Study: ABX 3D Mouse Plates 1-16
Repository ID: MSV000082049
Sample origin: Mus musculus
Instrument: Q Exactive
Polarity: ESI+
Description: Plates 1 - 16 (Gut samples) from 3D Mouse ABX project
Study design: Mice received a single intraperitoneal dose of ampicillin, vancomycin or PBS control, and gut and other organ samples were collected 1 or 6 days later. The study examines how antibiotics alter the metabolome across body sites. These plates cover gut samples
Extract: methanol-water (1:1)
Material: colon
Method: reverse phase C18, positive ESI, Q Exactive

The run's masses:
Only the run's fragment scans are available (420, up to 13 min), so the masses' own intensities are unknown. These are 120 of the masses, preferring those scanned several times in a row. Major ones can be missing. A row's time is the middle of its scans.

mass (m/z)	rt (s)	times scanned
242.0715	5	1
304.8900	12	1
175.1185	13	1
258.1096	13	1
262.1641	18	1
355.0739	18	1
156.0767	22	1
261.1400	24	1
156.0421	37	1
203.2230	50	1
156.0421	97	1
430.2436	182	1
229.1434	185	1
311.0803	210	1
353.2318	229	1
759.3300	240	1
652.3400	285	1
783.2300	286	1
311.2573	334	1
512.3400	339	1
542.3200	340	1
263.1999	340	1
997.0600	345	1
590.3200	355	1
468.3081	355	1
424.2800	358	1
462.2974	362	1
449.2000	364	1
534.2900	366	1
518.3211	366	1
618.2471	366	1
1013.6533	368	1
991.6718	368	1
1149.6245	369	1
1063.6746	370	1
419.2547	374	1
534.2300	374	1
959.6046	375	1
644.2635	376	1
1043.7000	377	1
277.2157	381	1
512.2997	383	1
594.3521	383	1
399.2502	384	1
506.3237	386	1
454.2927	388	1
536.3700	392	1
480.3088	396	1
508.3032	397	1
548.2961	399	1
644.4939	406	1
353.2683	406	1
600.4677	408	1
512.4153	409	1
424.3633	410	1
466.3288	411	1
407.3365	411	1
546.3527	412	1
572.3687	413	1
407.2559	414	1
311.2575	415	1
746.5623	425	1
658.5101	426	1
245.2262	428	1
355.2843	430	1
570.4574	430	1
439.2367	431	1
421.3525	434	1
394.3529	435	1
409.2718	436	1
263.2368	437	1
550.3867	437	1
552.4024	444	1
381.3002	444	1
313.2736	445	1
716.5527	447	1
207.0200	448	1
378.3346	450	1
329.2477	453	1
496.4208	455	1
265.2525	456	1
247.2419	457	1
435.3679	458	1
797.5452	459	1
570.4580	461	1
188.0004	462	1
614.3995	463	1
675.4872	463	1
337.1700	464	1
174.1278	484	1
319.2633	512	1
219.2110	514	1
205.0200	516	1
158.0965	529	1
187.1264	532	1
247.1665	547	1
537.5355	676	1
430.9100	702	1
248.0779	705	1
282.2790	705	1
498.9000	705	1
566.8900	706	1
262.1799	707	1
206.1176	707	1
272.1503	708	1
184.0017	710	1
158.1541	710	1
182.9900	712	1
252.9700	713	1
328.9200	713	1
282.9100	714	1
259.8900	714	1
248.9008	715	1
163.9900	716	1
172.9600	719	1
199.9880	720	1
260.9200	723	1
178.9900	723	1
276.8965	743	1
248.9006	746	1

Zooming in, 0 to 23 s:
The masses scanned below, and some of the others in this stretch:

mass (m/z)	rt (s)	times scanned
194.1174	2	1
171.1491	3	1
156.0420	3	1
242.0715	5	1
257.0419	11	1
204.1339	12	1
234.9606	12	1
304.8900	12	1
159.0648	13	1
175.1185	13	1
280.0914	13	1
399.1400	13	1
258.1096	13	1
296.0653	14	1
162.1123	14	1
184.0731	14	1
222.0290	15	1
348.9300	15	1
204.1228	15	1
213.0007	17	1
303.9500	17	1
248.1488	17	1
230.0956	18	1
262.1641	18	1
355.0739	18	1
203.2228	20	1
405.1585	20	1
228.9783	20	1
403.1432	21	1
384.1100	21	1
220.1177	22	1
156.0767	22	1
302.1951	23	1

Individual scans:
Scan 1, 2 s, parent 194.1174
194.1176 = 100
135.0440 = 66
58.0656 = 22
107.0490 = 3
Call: [M]+ of C11H16NO2; best candidate, uncertain: (4-carboxyphenyl)methyl-trimethylazanium, C[N+](C)(C)Cc1ccc(C(=O)O)cc1. (p = 0.58).
Assigned peaks:
m/z 58.0656 C3H8N+
m/z 107.0490 C7H7O+ (C4H9NO lost)
m/z 135.0440 C8H7O2+ (C3H9N lost)
m/z 194.1176 C11H16NO2+ precursor
Structure candidates for C11H16NO2 [M]+, most likely first:
(4-carboxyphenyl)methyl-trimethylazanium, C[N+](C)(C)Cc1ccc(C(=O)O)cc1: 0.58
(3-carboxyphenyl)methyl-trimethylazanium, C[N+](C)(C)Cc1cccc(C(=O)O)c1: 0.06
none of these: 0.36

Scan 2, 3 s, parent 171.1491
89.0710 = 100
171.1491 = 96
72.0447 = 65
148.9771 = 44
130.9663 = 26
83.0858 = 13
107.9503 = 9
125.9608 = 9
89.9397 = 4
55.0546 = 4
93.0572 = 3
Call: Tentatively 3-Cyclohexyl-1,1-dimethylurea, CN(C)C(=O)NC1CCCCC1 or a related isomer (C9H18N2O, [M+H]+). (p = 0.65).
Assigned peaks:
m/z 55.0546 C4H7+
m/z 72.0447 C3H6NO+ (C6H13N lost)
m/z 83.0858 C6H11+ (C3H8N2O lost)
m/z 89.0710 C3H9N2O+ (C6H10 lost)
m/z 171.1491 C9H19N2O+ precursor
Structure candidates for C9H18N2O [M+H]+, most likely first:
3-Cyclohexyl-1,1-dimethylurea, CN(C)C(=O)NC1CCCCC1: 0.35
none of these: 0.65

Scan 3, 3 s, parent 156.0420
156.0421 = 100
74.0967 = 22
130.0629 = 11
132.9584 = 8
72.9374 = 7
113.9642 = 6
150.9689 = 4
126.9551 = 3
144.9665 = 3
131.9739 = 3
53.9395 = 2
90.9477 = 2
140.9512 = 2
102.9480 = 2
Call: Reads as inorganic or metal-containing ion. A better scan would help confirm this. (p = 0.78)

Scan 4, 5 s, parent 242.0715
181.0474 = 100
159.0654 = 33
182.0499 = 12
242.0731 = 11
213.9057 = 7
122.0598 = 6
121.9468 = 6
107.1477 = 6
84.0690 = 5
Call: [M+Na]+ of C9H14O6, probably triacetin, CC(=O)OCC(COC(C)=O)OC(C)=O. (p = 0.84) Likely class: Glycerolipids. What was isolated is the M+1 isotope of that ion.

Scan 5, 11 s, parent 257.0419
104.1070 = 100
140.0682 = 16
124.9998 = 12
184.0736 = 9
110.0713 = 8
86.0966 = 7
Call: Ion formula probably C7H14O8P+. Another ion of the same compound would help confirm this. Some main peaks are unassigned, so the spectrum may be mixed.

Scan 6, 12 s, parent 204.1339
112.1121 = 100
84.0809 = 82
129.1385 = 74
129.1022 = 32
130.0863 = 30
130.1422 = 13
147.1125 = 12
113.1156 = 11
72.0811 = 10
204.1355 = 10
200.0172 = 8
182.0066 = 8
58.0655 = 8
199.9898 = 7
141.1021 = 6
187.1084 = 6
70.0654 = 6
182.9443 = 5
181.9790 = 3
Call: Likely GK dipeptide, NCCCCC(NC(=O)CN)C(=O)O or a close isomer (C8H17N3O3, [M+H]+). (p = 0.74). Likely class: Carboxylic acids and derivatives.
Assigned peaks:
m/z 58.0655 C3H8N+
m/z 70.0654 C4H8N+
m/z 72.0811 C4H10N+
m/z 84.0809 C5H10N+
m/z 112.1121 C7H14N+ (CH4N2O3 lost)
m/z 129.1022 C6H13N2O+ (C2H5NO2 lost)
m/z 129.1385 C7H17N2+ (CHNO3 lost)
m/z 130.0863 C6H12NO2+ (C2H6N2O lost)
m/z 141.1021 C7H13N2O+ (CH5NO2 lost)
m/z 147.1125 C6H15N2O2+ (C2H3NO lost)
m/z 187.1084 C8H15N2O3+ (NH3 lost)
m/z 204.1355 C8H18N3O3+ precursor

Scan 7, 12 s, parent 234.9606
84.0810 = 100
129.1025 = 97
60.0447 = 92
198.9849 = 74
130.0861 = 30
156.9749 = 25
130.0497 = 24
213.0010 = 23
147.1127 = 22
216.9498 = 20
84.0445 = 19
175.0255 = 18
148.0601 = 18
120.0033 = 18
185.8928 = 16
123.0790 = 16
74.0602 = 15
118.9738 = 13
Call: Reads as inorganic or metal-containing ion. A better scan would help confirm this. (p = 0.78)

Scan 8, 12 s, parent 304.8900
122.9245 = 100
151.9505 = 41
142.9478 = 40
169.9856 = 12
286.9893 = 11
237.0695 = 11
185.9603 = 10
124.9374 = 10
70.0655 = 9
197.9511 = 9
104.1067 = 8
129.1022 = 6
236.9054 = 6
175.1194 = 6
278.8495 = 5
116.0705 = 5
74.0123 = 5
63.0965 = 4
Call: Reads as inorganic or metal-containing ion. (p = 0.80)

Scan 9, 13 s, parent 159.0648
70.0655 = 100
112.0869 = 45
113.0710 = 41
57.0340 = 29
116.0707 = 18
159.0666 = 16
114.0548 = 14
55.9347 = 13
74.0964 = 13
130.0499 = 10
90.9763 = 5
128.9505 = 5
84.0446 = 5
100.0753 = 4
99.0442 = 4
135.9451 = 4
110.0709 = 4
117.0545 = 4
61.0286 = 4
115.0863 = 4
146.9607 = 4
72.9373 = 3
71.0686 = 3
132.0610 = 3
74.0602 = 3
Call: Low-mass fragments fit 130.0499 C5H8NO3+, 114.0548 C5H8NO2+, 113.0710 C5H9N2O+, 84.0446 C4H6NO+, 57.0340 C3H5O+.

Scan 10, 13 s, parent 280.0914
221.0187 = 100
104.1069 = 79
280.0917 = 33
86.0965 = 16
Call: C8H20NO6P, seen as [M+Na]+; assigned to Glycero-3-phosphocholine, C[N+](C)(C)CCOP(=O)([O-])OCC(O)CO. (p = 0.98). Likely class: Glycerophospholipids.
Assigned peaks:
m/z 86.0965 C5H12N+
m/z 104.1069 C5H14NO+ choline
m/z 221.0187 C5H11NaO6P+ (C3H9N lost)
m/z 280.0917 C8H20NNaO6P+ precursor
Structure candidates for C8H20NO6P [M+Na]+, most likely first:
Glycero-3-phosphocholine, C[N+](C)(C)CCOP(=O)([O-])OCC(O)CO: 0.98
none of these: 0.02

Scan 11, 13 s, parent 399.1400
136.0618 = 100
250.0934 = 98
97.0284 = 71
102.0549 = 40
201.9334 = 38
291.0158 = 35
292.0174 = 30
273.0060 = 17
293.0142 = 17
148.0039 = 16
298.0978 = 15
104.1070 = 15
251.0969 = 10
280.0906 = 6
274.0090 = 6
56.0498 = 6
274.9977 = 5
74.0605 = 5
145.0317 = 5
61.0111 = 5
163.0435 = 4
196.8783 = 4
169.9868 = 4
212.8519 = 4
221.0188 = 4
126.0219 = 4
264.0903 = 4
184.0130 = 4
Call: Low-mass fragments fit 136.0618 C5H6N5+, 104.1070 C5H14NO+, 102.0549 C4H8NO2+, 97.0284 C5H5O2+, 74.0605 C3H8NO+, 56.0498 C3H6N+.

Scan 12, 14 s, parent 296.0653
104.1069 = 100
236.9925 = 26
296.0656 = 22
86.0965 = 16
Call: Elutes with scan 10, and together they fit one molecule, C8H20NO6P, as [M+Na]+ there and [M+K]+ here. [M+K]+ of C8H20NO6P, probably Glycero-3-phosphocholine, C[N+](C)(C)CCOP(=O)([O-])OCC(O)CO. (p = 0.87). Likely class: Glycerophospholipids.
Assigned peaks:
m/z 86.0965 C5H12N+
m/z 104.1069 C5H14NO+ choline
m/z 236.9925 C5H11KO6P+ (C3H9N lost)
m/z 296.0656 C8H20KNO6P+ precursor
Structure candidates for C8H20NO6P [M+K]+, most likely first:
Glycero-3-phosphocholine, C[N+](C)(C)CCOP(=O)([O-])OCC(O)CO: 0.87
none of these: 0.13

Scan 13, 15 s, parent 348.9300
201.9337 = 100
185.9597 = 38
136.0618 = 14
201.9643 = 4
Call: Reads as inorganic or metal-containing ion. (p = 0.80)

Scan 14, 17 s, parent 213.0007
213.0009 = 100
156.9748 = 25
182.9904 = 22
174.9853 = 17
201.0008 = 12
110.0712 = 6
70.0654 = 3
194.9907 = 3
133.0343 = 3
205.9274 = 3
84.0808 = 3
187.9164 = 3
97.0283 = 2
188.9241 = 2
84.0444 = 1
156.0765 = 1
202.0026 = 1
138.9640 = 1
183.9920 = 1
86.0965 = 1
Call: Neutral losses: H2O to 194.9907, CH2O to 182.9904, HPO3 to 133.0343.

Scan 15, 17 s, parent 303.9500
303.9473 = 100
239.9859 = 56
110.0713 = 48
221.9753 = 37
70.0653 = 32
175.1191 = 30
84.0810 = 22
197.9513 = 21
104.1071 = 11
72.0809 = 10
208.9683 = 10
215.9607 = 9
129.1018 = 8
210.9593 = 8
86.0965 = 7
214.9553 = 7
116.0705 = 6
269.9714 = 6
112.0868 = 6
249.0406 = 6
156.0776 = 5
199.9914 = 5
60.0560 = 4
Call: Low-mass fragments fit 86.0965 C5H12N+, 84.0810 C5H10N+, 72.0809 C4H10N+, 70.0653 C4H8N+.

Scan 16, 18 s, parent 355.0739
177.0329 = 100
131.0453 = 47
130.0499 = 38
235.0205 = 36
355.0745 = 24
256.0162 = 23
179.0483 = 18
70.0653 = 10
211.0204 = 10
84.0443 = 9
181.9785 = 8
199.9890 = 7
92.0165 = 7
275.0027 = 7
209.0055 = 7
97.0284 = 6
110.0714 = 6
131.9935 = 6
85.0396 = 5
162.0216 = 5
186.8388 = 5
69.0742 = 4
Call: Likely Cys-Gly disulfide, NC(CSSCC(N)C(=O)NCC(=O)O)C(=O)NCC(=O)O or a close isomer (C10H18N4O6S2, [M+H]+). (p = 0.72). Likely class: Carboxylic acids and derivatives.
Assigned peaks:
m/z 70.0653 C4H8N+
m/z 84.0443 C4H6NO+
m/z 85.0396 C3H5N2O+
m/z 92.0165 C2H6NOS+
m/z 97.0284 C5H5O2+
m/z 110.0714 C5H8N3+
m/z 130.0499 C5H8NO3+
m/z 131.0453 C4H7N2O3+
m/z 162.0216 C5H8NO3S+
m/z 177.0329 C5H9N2O3S+
m/z 179.0483 C5H11N2O3S+
m/z 209.0055 C5H9N2O3S2+
m/z 211.0204 C5H11N2O3S2+
m/z 235.0205 C7H11N2O3S2+
m/z 355.0745 C10H19N4O6S2+ precursor

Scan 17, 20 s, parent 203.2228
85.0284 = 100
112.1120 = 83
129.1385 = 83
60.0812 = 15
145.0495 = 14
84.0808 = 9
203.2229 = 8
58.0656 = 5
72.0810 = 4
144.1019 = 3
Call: C10H26N4, seen as [M+H]+; assigned to Spermine, NCCCNCCCCNCCCN. Some main peaks are unassigned, so the spectrum may be mixed.

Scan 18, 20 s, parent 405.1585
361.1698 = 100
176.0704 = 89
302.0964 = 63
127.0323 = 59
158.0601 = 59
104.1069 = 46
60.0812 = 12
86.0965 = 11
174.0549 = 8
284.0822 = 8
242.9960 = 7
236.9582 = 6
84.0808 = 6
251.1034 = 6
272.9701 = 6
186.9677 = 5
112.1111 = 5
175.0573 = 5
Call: Neutral losses: CO2 to 361.1698. Tentative formulas, best first: C19H25N4O4S+ 0.73. Top candidate: [M+H]+ of C19H24N4O4S. If C19H25N4O4S+: assigned product ions: 361.1698 C18H25N4O2S+, 302.0964 C15H16N3O2S+, 251.1034 C12H15N2O4+, 176.0704 C10H10NO2+, 175.0573 C11H11S+, 174.0549 C10H8NO2+, 158.0601 C10H8NO+, 127.0323 C5H7N2S+, 112.1111 C7H14N+, 104.1069 C5H14NO+, 86.0965 C5H12N+, 84.0808 C5H10N+, 60.0812 C3H10N+.

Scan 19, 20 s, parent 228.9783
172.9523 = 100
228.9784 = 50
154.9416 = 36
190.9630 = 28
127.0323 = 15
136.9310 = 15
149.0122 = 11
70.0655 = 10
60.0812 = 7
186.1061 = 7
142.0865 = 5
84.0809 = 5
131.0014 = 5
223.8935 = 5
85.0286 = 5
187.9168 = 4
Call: Reads as inorganic or metal-containing ion. A better scan would help confirm this. (p = 0.78)

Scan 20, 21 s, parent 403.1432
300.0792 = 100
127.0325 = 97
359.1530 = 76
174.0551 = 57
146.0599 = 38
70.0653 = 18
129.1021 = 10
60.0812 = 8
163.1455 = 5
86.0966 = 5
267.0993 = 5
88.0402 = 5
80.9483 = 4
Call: Neutral losses: CO2 to 359.1530. Tentative formulas, best first: C19H23N4O4S+ 0.82. Top candidate: [M+H]+ of C19H22N4O4S. If C19H23N4O4S+: fragments: 359.1530 C18H23N4O2S+, 300.0792 C15H14N3O2S+, 174.0551 C10H8NO2+, 146.0599 C9H8NO+, 129.1021 C6H13N2O+, 127.0325 C5H7N2S+, 88.0402 C3H6NO2+, 86.0966 C5H12N+, 70.0653 C4H8N+, 60.0812 C3H10N+.

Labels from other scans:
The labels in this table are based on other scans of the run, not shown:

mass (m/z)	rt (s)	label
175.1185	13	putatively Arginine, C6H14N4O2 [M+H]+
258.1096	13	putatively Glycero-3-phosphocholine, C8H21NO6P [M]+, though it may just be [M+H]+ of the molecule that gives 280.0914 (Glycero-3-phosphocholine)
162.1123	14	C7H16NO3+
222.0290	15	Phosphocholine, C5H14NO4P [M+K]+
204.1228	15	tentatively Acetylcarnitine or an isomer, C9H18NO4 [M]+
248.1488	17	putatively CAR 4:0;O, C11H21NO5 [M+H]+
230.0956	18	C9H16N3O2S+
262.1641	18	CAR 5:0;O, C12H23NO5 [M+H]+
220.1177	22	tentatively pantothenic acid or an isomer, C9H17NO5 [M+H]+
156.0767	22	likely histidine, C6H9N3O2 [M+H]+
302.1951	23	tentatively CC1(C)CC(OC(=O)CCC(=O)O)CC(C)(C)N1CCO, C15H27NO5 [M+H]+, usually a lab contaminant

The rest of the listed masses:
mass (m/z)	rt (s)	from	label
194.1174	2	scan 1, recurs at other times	tentatively (4-carboxyphenyl)methyl-trimethylazanium, C11H16NO2 [M]+, usually a lab contaminant (perhaps background, or a peak's tail)
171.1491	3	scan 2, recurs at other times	tentatively 3-Cyclohexyl-1,1-dimethylurea or an isomer, C9H18N2O [M+H]+ (perhaps background, or a peak's tail)
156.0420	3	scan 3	probably an inorganic or metal-containing ion
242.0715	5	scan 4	perhaps an isotope peak of C9H14NaO6+
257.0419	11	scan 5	tentatively C7H14O8P+ (the spectrum may be mixed)
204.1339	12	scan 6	likely GK dipeptide or an isomer, C8H17N3O3 [M+H]+
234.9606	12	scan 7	probably an inorganic or metal-containing ion
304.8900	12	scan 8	probably an inorganic or metal-containing ion
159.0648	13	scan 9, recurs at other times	unlabelled (perhaps background, or a peak's tail)
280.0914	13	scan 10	Glycero-3-phosphocholine, C8H20NO6P [M+Na]+
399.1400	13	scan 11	unlabelled
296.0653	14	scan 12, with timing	probably [M+K]+ of the molecule that gives 280.0914 (Glycero-3-phosphocholine)
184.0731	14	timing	probably [M+H]+ of the molecule that gives 222.0290 (Phosphocholine)
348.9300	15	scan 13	probably an inorganic or metal-containing ion
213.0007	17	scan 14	unlabelled
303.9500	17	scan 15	unlabelled
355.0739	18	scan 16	likely Cys-Gly disulfide or an isomer, C10H18N4O6S2 [M+H]+
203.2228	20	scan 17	likely Spermine, C10H26N4 [M+H]+ (the spectrum may be mixed)
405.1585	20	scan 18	unlabelled
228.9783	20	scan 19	probably an inorganic or metal-containing ion
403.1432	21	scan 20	unlabelled
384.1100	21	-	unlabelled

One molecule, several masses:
- At 13 s, 2 masses probably come from one molecule, Glycero-3-phosphocholine (C8H20NO6P): 280.0914 [M+Na]+ and 296.0653 [M+K]+.
- At 15 s, 2 masses probably come from one molecule, Phosphocholine (C5H14NO4P): 222.0290 [M+K]+ and 184.0731 [M+H]+.